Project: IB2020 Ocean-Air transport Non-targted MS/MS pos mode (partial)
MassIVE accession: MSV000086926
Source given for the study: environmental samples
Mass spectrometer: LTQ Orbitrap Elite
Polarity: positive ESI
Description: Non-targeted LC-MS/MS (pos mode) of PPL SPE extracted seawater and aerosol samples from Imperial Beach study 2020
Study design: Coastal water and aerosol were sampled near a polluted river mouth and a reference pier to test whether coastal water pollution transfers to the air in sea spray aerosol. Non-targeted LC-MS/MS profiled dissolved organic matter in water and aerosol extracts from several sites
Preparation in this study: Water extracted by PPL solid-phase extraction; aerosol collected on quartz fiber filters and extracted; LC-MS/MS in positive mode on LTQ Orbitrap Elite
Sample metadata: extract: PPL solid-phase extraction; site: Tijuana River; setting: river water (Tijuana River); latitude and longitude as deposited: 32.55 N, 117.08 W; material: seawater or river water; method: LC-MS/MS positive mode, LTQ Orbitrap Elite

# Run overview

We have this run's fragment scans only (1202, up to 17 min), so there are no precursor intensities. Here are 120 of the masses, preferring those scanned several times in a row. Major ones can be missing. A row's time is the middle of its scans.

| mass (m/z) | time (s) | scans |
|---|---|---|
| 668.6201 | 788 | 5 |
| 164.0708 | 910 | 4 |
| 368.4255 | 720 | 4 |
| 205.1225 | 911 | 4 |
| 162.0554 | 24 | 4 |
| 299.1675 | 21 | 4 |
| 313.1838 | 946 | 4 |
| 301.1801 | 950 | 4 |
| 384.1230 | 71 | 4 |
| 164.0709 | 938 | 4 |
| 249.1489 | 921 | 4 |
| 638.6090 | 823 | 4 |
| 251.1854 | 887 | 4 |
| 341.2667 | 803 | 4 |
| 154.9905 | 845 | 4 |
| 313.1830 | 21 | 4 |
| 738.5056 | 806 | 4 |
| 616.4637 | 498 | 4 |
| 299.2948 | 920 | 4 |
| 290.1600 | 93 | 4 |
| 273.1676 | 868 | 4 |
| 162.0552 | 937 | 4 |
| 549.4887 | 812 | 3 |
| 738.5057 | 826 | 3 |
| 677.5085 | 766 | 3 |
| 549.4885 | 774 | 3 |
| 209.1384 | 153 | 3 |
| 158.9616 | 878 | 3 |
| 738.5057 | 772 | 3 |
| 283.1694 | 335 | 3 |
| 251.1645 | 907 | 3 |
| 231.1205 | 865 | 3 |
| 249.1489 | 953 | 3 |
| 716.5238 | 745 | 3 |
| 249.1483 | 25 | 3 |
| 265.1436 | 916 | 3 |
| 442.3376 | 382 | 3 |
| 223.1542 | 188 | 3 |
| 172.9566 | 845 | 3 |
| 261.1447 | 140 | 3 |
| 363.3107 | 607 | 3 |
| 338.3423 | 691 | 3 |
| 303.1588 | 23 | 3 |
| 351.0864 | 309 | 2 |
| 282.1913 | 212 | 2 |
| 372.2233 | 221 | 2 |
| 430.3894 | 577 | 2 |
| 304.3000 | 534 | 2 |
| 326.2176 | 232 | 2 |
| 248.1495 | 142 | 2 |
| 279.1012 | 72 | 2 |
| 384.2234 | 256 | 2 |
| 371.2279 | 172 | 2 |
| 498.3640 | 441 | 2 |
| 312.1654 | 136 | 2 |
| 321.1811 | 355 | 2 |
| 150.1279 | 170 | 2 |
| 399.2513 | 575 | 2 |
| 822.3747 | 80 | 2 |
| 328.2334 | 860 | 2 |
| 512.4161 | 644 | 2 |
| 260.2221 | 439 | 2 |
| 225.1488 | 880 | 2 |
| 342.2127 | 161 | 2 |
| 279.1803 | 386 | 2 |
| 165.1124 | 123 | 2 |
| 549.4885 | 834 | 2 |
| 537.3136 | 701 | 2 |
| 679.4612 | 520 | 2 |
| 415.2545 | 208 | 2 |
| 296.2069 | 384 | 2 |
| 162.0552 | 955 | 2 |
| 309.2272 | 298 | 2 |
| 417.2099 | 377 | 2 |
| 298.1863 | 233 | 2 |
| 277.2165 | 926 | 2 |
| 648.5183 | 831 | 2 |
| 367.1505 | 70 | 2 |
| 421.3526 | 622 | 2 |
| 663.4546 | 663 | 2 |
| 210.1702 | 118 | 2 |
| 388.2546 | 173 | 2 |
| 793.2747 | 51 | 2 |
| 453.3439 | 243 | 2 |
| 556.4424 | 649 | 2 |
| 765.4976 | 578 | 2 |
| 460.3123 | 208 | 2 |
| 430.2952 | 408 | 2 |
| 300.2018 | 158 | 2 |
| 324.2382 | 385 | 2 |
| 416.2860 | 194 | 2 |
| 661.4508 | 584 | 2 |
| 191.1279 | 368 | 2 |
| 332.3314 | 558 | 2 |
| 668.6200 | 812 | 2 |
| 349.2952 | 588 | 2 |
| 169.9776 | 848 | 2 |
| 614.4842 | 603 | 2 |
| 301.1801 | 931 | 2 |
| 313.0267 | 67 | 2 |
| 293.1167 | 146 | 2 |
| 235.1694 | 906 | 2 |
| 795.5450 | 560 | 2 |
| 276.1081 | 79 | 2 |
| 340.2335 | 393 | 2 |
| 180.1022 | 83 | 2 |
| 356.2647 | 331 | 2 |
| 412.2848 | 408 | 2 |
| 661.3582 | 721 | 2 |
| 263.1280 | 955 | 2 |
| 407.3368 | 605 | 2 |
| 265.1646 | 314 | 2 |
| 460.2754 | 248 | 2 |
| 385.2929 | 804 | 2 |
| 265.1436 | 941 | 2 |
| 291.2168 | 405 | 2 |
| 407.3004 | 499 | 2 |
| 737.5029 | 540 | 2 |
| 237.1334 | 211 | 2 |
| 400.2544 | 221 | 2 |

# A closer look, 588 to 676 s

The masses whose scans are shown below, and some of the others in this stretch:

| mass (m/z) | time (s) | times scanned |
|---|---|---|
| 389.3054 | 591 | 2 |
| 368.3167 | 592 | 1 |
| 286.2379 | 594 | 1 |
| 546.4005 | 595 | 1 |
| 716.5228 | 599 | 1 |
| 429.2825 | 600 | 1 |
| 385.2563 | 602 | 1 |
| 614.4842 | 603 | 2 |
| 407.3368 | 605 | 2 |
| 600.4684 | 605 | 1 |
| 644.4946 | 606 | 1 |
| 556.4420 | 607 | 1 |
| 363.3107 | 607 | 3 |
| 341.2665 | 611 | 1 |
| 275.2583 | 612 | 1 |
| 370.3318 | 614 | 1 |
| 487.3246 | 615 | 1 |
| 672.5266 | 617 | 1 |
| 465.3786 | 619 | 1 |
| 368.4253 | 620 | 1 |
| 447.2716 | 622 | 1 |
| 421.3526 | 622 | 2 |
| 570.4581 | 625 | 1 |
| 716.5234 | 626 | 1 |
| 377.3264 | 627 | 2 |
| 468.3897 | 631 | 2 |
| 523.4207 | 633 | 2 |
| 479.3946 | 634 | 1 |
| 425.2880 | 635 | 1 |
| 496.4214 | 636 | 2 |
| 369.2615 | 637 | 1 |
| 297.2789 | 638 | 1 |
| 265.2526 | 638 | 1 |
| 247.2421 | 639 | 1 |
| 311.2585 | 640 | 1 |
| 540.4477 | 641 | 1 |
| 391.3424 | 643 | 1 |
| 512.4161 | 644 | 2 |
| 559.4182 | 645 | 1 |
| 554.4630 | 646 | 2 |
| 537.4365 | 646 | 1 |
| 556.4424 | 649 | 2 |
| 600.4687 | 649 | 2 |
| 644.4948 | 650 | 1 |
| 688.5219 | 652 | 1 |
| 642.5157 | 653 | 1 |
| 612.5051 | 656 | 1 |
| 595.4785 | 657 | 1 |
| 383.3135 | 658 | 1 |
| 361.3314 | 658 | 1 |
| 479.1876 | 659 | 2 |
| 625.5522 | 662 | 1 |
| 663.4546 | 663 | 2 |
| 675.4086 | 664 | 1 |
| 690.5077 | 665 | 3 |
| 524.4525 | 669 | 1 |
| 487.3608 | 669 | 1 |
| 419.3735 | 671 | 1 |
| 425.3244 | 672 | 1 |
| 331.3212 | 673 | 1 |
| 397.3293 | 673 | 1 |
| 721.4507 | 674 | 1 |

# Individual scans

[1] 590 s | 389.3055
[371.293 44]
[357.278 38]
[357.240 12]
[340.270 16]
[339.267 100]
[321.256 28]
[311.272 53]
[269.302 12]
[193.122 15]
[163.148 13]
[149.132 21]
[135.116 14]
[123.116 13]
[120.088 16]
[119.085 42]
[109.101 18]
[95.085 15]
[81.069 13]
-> Composition C25H41O3+; not identified further.
Peak assignments:
81.069 C6H9+
95.085 C7H11+
109.101 C8H13+
119.085 C9H11+
123.116 C9H15+
135.116 C10H15+
149.132 C11H17+
163.148 C12H19+
193.122 C12H17O2+ (C13H24O lost)
311.272 C23H35+ (C2H6O3 lost)
321.256 C24H33+
339.267 C24H35O+
357.278 C24H37O2+ (CH4O lost)
371.293 C25H39O2+ (H2O lost)

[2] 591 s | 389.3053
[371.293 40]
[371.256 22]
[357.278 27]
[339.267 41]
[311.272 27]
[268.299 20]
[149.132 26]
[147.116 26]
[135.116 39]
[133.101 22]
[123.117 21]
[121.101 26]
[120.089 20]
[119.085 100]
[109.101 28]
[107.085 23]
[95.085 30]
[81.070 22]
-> Composition C25H41O3+; not identified further.
Peak assignments:
81.070 C6H9+
95.085 C7H11+
107.085 C8H11+
109.101 C8H13+
119.085 C9H11+
121.101 C9H13+
123.117 C9H15+
133.101 C10H13+
135.116 C10H15+
147.116 C11H15+
149.132 C11H17+
311.272 C23H35+ (C2H6O3 lost)
339.267 C24H35O+
357.278 C24H37O2+ (CH4O lost)
371.293 C25H39O2+ (H2O lost)

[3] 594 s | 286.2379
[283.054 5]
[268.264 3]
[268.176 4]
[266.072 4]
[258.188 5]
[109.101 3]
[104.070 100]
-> Composition C16H32NO3+; not identified further.
Peak assignments:
104.070 C4H10NO2+ (C12H22O lost)

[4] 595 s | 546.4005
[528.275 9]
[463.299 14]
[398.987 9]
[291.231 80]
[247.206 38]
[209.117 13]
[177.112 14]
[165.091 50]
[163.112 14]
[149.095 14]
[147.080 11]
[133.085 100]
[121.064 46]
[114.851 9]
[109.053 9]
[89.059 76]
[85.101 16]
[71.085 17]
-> C29H56NO8+; most likely C29H52O8 as [M+NH4]+. No structure assigned.
Peak assignments:
71.085 C5H11+
85.101 C6H13+
121.064 C8H9O+
147.080 C10H11O+
149.095 C10H13O+
165.091 C10H13O2+
209.117 C12H17O3+
291.231 C19H31O2+
Candidates for C29H52O8 [M+NH4]+, with the chance of each:
CCCCCCCCCc1ccc(OCCOCCOCCOCCOCCOCCOCCO)cc1 0.49
CCCCCCC(C)(C)c1ccc(OCCOCCOCCOCCOCCOCCOCCO)cc1 0.06
CCC(C)CCC(CC)c1ccc(OCCOCCOCCOCCOCCOCCOCCO)cc1 0.05
CC(C)CCCCCCc1ccc(OCCOCCOCCOCCOCCOCCOCCO)cc1 0.03
not listed 0.37

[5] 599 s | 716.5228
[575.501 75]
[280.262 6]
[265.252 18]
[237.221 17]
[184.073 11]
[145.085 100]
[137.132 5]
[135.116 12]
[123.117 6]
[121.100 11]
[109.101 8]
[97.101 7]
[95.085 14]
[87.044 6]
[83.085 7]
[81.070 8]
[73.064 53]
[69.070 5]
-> Composition C39H75NO8P+; not identified further.
Peak assignments:
69.070 C5H9+
73.064 C4H9O+
81.070 C6H9+
83.085 C6H11+
87.044 C4H7O2+
95.085 C7H11+
97.101 C7H13+
109.101 C8H13+
121.100 C9H13+
123.117 C9H15+
135.116 C10H15+
137.132 C10H17+
145.085 C7H13O3+
184.073 C5H15NO4P+
237.221 C16H29O+
265.252 C18H33O+
280.262 C18H34NO+
575.501 C37H67O4+ (C2H8NO4P lost)

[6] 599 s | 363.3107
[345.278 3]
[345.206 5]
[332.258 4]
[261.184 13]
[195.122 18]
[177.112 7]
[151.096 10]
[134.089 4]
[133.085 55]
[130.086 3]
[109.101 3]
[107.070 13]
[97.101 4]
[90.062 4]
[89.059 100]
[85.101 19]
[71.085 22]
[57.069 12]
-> C20H42O5, [M+H]+: 3,6,9,12-Tetraoxatetracosan-1-ol or an isomer (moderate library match). CCCCCCCCCCCCOCCOCCOCCOCCO Chain, branch and double-bond positions are not determined.
Peak assignments:
57.069 C4H9+
71.085 C5H11+
85.101 C6H13+
97.101 C7H13+
107.070 C4H11O3+
151.096 C6H15O4+
195.122 C8H19O5+ (C12H24 lost)

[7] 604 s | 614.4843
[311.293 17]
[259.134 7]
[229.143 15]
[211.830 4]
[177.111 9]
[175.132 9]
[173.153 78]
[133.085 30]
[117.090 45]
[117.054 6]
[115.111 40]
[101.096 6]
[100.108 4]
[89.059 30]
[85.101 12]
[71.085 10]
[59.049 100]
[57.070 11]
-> C31H68NO10+; most likely C31H64O10 as [M+NH4]+. No structure assigned.
Peak assignments:
57.070 C4H9+
59.049 C3H7O+
71.085 C5H11+
85.101 C6H13+
89.059 C4H9O2+
101.096 C6H13O+
115.111 C7H15O+
117.054 C5H9O3+
117.090 C6H13O2+
133.085 C6H13O3+
173.153 C10H21O2+
175.132 C9H19O3+
177.111 C8H17O4+
229.143 C12H21O4+
311.293 C20H39O2+

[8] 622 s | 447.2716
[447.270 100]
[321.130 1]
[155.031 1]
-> Composition C24H40NaO6+; not identified further.
Peak assignments:
155.031 C5H8NaO4+
321.130 C15H22NaO6+ (C9H18 lost)
447.270 C24H40NaO6+ precursor

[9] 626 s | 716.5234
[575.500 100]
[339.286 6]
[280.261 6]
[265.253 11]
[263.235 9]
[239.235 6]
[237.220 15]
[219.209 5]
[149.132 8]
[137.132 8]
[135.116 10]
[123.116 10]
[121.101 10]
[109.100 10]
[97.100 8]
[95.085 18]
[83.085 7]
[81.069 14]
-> Fragments are those of a phosphatidylethanolamine. Mass fits PE 34:2, C39H74NO8P, as [M+H]+. Only the total of carbons and double bonds is known.
Peak assignments:
81.069 C6H9+
83.085 C6H11+
95.085 C7H11+
97.100 C7H13+
109.100 C8H13+
121.101 C9H13+
123.116 C9H15+
135.116 C10H15+
137.132 C10H17+
149.132 C11H17+
219.209 C16H27+
237.220 C16H29O+
263.235 C18H31O+
575.500 C37H67O4+ (C2H8NO4P lost)

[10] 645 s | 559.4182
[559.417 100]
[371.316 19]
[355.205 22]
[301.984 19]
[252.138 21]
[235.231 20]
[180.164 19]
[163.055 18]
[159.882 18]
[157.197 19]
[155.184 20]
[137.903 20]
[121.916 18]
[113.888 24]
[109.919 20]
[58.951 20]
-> Composition C29H60NaO8+; not identified further. This ion alone may not settle the call. Much of the strong signal is not assigned to this ion.

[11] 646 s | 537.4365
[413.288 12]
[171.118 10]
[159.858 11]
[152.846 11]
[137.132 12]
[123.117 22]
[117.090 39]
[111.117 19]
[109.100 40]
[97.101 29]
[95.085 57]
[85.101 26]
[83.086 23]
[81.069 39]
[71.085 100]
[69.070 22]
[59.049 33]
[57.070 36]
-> C29H61O8+; most likely C29H60O8 as [M+H]+. No structure assigned. This scan alone may not settle the call.
Peak assignments:
57.070 C4H9+
59.049 C3H7O+
69.070 C5H9+
71.085 C5H11+
81.069 C6H9+
83.086 C6H11+
85.101 C6H13+
95.085 C7H11+
97.101 C7H13+
109.100 C8H13+
111.117 C8H15+
117.090 C6H13O2+
123.117 C9H15+
137.132 C10H17+
Candidates for C29H60O8 [M+H]+, with the chance of each:
CCCCCCCCOCC(C)OCC(C)OCC(C)OCC(C)OCC(C)OCC(C)OCC(C)O (in silico) 0.10
not listed 0.90

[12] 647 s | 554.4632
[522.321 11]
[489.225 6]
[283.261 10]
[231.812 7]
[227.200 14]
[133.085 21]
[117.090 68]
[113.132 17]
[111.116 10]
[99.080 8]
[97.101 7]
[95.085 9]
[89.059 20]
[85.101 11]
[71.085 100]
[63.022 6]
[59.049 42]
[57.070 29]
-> Elutes with scan 11, and the two masses fit one molecule, C29H60O8, as [M+H]+ there and [M+NH4]+ here. So this ion is probably C29H64NO8+.
Peak assignments:
57.070 C4H9+
59.049 C3H7O+
63.022 C5H3+
71.085 C5H11+
85.101 C6H13+
95.085 C7H11+
97.101 C7H13+
99.080 C6H11O+
111.116 C8H15+
113.132 C8H17+
117.090 C6H13O2+
227.200 C14H27O2+
283.261 C18H35O2+
Candidates for C29H60O8 [M+NH4]+, with the chance of each:
CCCCCCCCOCC(C)OCC(C)OCC(C)OCC(C)OCC(C)OCC(C)OCC(C)O (in silico) 0.14
CCCCC(CC)COCC(C)OCC(C)OCC(C)OCC(C)OCC(C)OCC(C)OCC(C)O (in silico) 0.06
not listed 0.80

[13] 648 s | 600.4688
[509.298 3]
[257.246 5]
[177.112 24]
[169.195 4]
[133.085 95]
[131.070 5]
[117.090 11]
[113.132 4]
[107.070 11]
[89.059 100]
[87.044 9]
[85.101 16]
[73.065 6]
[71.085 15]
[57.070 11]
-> [M+NH4]+, C30H62O10, CCCCCCCCCCCCOCCOCCOCCOCCOCCOCCOCCOCCOCCO, Polidocanol [level 2] Chain, branch and double-bond positions are not determined.
Peak assignments:
57.070 C4H9+
71.085 C5H11+
73.065 C4H9O+
85.101 C6H13+
89.059 C4H9O2+
117.090 C6H13O2+
133.085 C6H13O3+
177.112 C8H17O4+
257.246 C16H33O2+

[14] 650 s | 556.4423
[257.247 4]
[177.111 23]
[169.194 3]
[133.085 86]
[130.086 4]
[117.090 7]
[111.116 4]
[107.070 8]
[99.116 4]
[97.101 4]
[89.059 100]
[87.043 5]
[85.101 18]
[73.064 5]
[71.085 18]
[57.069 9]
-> Tentatively Octaethylene glycol monododecyl ether, CCCCCCCCCCCCOCCOCCOCCOCCOCCOCCOCCOCCO or a related isomer (C28H58O9, [M+NH4]+).
Peak assignments:
57.069 C4H9+
71.085 C5H11+
73.064 C4H9O+
85.101 C6H13+
87.043 C4H7O2+
89.059 C4H9O2+
99.116 C7H15+
107.070 C4H11O3+
117.090 C6H13O2+
133.085 C6H13O3+
177.111 C8H17O4+
257.247 C16H33O2+

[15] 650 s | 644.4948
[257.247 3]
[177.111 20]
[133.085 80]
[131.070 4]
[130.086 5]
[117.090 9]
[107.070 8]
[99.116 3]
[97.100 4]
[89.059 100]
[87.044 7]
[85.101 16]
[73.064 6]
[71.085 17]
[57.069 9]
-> Tentatively CCCCCCCCCCCCOCCOCCOCCOCCOCCOCCOCCOCCOCCOCCO or a related isomer (C32H66O11, [M+NH4]+). Likely class: Organooxygen compounds.
Peak assignments:
57.069 C4H9+
71.085 C5H11+
73.064 C4H9O+
85.101 C6H13+
87.044 C4H7O2+
89.059 C4H9O2+
97.100 C7H13+
107.070 C4H11O3+
117.090 C6H13O2+
131.070 C6H11O3+
133.085 C6H13O3+
177.111 C8H17O4+

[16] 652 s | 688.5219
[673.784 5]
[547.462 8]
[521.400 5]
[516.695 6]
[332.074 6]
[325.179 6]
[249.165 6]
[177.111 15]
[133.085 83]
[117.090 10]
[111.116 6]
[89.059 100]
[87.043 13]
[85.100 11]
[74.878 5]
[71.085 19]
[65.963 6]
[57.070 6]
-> Tentatively CCCCCCCCCCCCOCCOCCOCCOCCOCCOCCOCCOCCOCCOCCOCCO or a related isomer (C34H70O12, [M+NH4]+).
Peak assignments:
57.070 C4H9+
71.085 C5H11+
85.100 C6H13+
87.043 C4H7O2+
89.059 C4H9O2+
111.116 C8H15+
117.090 C6H13O2+
133.085 C6H13O3+
177.111 C8H17O4+
325.179 C21H25O3+

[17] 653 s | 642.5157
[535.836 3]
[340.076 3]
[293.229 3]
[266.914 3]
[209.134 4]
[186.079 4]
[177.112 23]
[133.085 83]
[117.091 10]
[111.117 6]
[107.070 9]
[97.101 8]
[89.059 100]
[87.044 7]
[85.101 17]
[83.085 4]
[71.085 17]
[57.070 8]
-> Tentatively CCCCCCCCCCCCCCCOCCOCCOCCOCCOCCOCCOCCOCCOCCO or a related isomer (C33H68O10, [M+NH4]+).
Peak assignments:
57.070 C4H9+
71.085 C5H11+
85.101 C6H13+
87.044 C4H7O2+
89.059 C4H9O2+
97.101 C7H13+
107.070 C4H11O3+
111.117 C8H15+
117.091 C6H13O2+
133.085 C6H13O3+
177.112 C8H17O4+

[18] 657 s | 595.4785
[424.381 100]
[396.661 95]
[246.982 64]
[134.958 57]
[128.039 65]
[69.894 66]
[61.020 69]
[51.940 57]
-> Ion formula probably C32H67O9+. This scan alone may not settle the call.

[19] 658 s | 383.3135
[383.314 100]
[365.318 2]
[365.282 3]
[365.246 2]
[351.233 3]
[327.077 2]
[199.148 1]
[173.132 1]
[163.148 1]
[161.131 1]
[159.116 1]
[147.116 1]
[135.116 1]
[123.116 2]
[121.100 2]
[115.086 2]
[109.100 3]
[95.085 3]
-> Ion formula probably C21H44NaO4+. May be an in-source fragment.

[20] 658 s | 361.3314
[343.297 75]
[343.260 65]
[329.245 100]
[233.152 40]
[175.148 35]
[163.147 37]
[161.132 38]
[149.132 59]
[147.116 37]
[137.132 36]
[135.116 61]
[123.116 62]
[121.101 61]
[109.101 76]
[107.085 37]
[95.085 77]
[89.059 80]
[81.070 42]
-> C21H45O4+; most likely C21H44O4 as [M+H]+. No structure assigned. This scan alone may not settle the call.
Peak assignments:
81.070 C6H9+
95.085 C7H11+
107.085 C8H11+
109.101 C8H13+
121.101 C9H13+
123.116 C9H15+
135.116 C10H15+
137.132 C10H17+
147.116 C11H15+
149.132 C11H17+
161.132 C12H17+
163.147 C12H19+
175.148 C13H19+
Candidates for C21H44O4 [M+H]+, with the chance of each:
2-[2-(2-pentadecoxyethoxy)ethoxy]ethanol, CCCCCCCCCCCCCCCOCCOCCOCCO 0.31
1-[2-[2-(2-pentoxyethoxy)ethoxy]ethoxy]decane, CCCCCCCCCCOCCOCCOCCOCCCCC 0.03
1-[2-[2-(2-heptoxyethoxy)ethoxy]ethoxy]octane, CCCCCCCCOCCOCCOCCOCCCCCCC 0.03
not listed 0.63

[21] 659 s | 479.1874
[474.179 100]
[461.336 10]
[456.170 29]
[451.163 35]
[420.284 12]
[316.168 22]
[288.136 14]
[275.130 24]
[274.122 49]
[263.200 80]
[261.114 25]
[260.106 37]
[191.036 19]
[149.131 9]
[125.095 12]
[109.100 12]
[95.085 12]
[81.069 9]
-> By mass alone: 125.095 C8H13O+.

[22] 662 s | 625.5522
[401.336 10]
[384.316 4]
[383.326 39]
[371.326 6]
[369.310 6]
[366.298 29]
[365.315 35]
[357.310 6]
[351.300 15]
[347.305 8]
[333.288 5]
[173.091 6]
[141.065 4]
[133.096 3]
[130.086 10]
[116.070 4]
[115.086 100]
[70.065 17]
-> C37H73N2O5+; most likely C37H72N2O5 as [M+H]+. No structure assigned.
Peak assignments:
70.065 C4H8N+
115.086 C5H11N2O+
116.070 C5H10NO2+
130.086 C6H12NO2+
141.065 C6H9N2O2+
173.091 C7H13N2O3+
333.288 C21H37N2O+
351.300 C21H39N2O2+
357.310 C20H41N2O3+
365.315 C22H41N2O2+
366.298 C22H40NO3+
369.310 C21H41N2O3+
383.326 C22H43N2O3+
401.336 C22H45N2O4+
Candidates for C37H72N2O5 [M+H]+, with the chance of each:
Ornithine-containing lipid, CC(C)CCCCCCCCCCCC(=O)OC(CCCCCCCCCCCC(C)C)CC(=O)NC(CCCN)C(=O)O 0.14
CCCCCCCCCCCCCCCC(=O)OC(CCCCCCCC)CCCCCCC(=O)NC(CCCN)C(=O)O 0.04
not listed 0.82

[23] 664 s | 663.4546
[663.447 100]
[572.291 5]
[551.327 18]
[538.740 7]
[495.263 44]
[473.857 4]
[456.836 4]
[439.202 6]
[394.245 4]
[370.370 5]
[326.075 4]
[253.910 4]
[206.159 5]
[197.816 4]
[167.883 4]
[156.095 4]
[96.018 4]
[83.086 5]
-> Tentatively Tris(2,4-di-tert-butylphenyl)phosphate, CC(C)(C)c1ccc(OP(=O)(Oc2ccc(C(C)(C)C)cc2C(C)(C)C)Oc2ccc(C(C)(C)C)cc2C(C)(C)C)c(C(C)(C)C)c1 or a related isomer (C42H63O4P, [M+H]+).
Peak assignments:
83.086 C6H11+
439.202 C26H32O4P+
495.263 C30H40O4P+ (C12H24 lost)
551.327 C34H48O4P+ (C8H16 lost)
663.447 C42H64O4P+ precursor
Candidates for C42H63O4P [M+H]+, with the chance of each:
Tris(2,4-di-tert-butylphenyl)phosphate, CC(C)(C)c1ccc(OP(=O)(Oc2ccc(C(C)(C)C)cc2C(C)(C)C)Oc2ccc(C(C)(C)C)cc2C(C)(C)C)c(C(C)(C)C)c1 0.36
not listed 0.64

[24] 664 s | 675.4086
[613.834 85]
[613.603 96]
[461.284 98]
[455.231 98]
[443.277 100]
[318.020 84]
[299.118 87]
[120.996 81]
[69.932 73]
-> Ion formula probably C36H60NaO10+. This scan alone may not settle the call.

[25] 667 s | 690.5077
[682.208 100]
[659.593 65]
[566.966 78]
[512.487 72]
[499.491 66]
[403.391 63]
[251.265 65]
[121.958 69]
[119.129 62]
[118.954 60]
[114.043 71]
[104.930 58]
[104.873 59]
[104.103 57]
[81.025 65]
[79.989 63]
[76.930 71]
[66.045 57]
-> Ion formula probably C37H73NO8P+.

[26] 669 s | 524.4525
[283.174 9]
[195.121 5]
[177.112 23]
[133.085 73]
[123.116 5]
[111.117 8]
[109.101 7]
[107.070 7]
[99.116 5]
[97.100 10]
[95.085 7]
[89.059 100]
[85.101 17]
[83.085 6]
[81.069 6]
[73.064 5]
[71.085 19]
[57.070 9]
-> Tentatively CCCCCCCCCCCCCCCCOCCOCCOCCOCCOCCOCCO or a related isomer (C28H58O7, [M+NH4]+).
Peak assignments:
57.070 C4H9+
71.085 C5H11+
73.064 C4H9O+
81.069 C6H9+
83.085 C6H11+
85.101 C6H13+
95.085 C7H11+
97.100 C7H13+
99.116 C7H15+
107.070 C4H11O3+
109.101 C8H13+
111.117 C8H15+
123.116 C9H15+
195.121 C8H19O5+
283.174 C12H27O7+

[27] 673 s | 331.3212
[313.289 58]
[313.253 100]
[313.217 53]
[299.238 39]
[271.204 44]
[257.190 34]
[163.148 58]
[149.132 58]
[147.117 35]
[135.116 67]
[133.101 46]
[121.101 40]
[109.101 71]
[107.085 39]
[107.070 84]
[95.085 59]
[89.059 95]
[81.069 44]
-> Ion formula probably C20H43O3+. This scan alone may not settle the call.

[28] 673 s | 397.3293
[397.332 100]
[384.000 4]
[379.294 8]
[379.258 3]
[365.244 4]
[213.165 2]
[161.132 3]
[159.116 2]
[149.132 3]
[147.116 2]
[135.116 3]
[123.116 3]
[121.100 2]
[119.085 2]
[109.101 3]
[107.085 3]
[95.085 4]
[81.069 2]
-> By mass alone: 161.132 C12H17+, 159.116 C12H15+, 149.132 C11H17+, 147.116 C11H15+, 135.116 C10H15+, 123.116 C9H15+, 121.100 C9H13+, 119.085 C9H11+, 109.101 C8H13+, 107.085 C8H11+, 95.085 C7H11+, 81.069 C6H9+.

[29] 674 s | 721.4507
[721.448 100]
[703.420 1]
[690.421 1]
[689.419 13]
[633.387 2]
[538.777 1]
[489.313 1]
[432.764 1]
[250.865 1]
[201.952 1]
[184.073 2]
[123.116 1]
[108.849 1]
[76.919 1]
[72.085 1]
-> Ion formula probably C38H66NaO11+. This scan alone may not settle the call.
Peak assignments:
123.116 C9H15+
689.419 C37H62NaO10+ (CH4O lost)
721.448 C38H66NaO11+ precursor

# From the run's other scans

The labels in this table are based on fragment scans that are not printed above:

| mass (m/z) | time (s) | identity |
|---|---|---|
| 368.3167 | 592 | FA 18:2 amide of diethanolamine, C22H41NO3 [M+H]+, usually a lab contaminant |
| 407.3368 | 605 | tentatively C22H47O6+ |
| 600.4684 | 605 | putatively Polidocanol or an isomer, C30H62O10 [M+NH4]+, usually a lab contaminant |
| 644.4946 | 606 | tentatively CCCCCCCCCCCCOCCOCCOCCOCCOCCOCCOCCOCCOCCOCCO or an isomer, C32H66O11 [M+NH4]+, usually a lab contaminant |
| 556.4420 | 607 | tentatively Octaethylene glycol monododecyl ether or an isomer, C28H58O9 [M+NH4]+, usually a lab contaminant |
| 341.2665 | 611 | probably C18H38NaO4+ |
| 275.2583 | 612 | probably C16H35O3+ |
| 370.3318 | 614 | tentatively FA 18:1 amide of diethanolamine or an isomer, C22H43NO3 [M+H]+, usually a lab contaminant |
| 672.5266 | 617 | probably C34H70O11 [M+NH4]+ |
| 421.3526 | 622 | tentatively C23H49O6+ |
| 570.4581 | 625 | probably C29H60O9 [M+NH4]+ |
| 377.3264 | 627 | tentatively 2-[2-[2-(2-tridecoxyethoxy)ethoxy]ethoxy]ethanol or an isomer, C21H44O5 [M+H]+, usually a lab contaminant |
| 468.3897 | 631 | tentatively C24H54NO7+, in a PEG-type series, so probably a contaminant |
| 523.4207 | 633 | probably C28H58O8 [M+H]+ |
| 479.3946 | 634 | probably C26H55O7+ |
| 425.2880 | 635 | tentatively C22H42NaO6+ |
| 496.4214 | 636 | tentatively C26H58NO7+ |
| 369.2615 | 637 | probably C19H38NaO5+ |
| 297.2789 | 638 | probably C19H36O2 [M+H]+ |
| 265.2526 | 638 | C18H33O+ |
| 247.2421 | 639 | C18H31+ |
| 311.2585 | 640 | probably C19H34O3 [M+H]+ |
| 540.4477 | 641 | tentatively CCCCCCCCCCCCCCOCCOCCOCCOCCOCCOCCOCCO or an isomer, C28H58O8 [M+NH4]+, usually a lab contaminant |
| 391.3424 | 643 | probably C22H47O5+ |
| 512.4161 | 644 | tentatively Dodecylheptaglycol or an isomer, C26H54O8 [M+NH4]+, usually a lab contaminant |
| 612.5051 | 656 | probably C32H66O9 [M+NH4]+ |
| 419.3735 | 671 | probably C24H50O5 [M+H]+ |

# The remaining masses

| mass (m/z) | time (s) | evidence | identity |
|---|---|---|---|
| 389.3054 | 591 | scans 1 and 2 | C25H41O3+ |
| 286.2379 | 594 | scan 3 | C16H32NO3+ |
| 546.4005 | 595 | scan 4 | probably C29H52O8 [M+NH4]+ |
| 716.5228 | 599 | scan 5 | C39H75NO8P+ |
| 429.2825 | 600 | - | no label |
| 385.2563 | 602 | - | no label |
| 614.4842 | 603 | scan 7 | probably C31H64O10 [M+NH4]+ |
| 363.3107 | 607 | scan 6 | tentatively 3,6,9,12-Tetraoxatetracosan-1-ol or an isomer, C20H42O5 [M+H]+, usually a lab contaminant |
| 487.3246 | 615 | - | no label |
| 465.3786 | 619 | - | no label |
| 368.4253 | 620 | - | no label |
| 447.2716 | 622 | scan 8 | C24H40NaO6+ |
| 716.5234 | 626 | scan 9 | PE 34:2, C39H74NO8P [M+H]+ |
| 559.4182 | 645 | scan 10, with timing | probably [M+Na]+ of the molecule that gives 537.4365 (C29H60O8) |
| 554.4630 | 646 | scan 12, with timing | probably [M+NH4]+ of the molecule that gives 537.4365 (C29H60O8) |
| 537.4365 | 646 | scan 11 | probably C29H60O8 [M+H]+ |
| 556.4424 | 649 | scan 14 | tentatively Octaethylene glycol monododecyl ether or an isomer, C28H58O9 [M+NH4]+, usually a lab contaminant |
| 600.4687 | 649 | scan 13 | putatively Polidocanol or an isomer, C30H62O10 [M+NH4]+, usually a lab contaminant |
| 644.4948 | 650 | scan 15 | tentatively CCCCCCCCCCCCOCCOCCOCCOCCOCCOCCOCCOCCOCCOCCO or an isomer, C32H66O11 [M+NH4]+, usually a lab contaminant |
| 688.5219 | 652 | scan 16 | tentatively CCCCCCCCCCCCOCCOCCOCCOCCOCCOCCOCCOCCOCCOCCOCCO or an isomer, C34H70O12 [M+NH4]+, usually a lab contaminant |
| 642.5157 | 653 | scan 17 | tentatively CCCCCCCCCCCCCCCOCCOCCOCCOCCOCCOCCOCCOCCOCCO or an isomer, C33H68O10 [M+NH4]+, usually a lab contaminant |
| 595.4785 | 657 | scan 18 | tentatively C32H67O9+ |
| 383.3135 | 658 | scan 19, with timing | probably [M+Na]+ of the molecule that gives 361.3314 (C21H44O4) |
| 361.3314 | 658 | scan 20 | probably C21H44O4 [M+H]+ |
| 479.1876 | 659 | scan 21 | no label |
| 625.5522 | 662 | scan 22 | probably C37H72N2O5 [M+H]+ |
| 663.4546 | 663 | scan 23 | tentatively Tris(2,4-di-tert-butylphenyl)phosphate or an isomer, C42H63O4P [M+H]+, usually a lab contaminant |
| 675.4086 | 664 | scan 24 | tentatively C36H60NaO10+ |
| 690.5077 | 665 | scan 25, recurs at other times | tentatively C37H73NO8P+ (perhaps background, or a peak's tail) |
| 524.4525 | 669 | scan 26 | tentatively CCCCCCCCCCCCCCCCOCCOCCOCCOCCOCCOCCO or an isomer, C28H58O7 [M+NH4]+, usually a lab contaminant |
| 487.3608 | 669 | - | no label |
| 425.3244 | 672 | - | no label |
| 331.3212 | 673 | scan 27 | tentatively C20H43O3+ |
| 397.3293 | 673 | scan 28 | no label |
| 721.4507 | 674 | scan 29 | tentatively C38H66NaO11+ |

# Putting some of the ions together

- At 646 s, 3 masses probably come from one molecule, C29H60O8: 537.4365 [M+H]+, 559.4182 [M+Na]+ and 554.4630 [M+NH4]+.
- At 658 s, 2 masses probably come from one molecule, C21H44O4: 361.3314 [M+H]+ and 383.3135 [M+Na]+.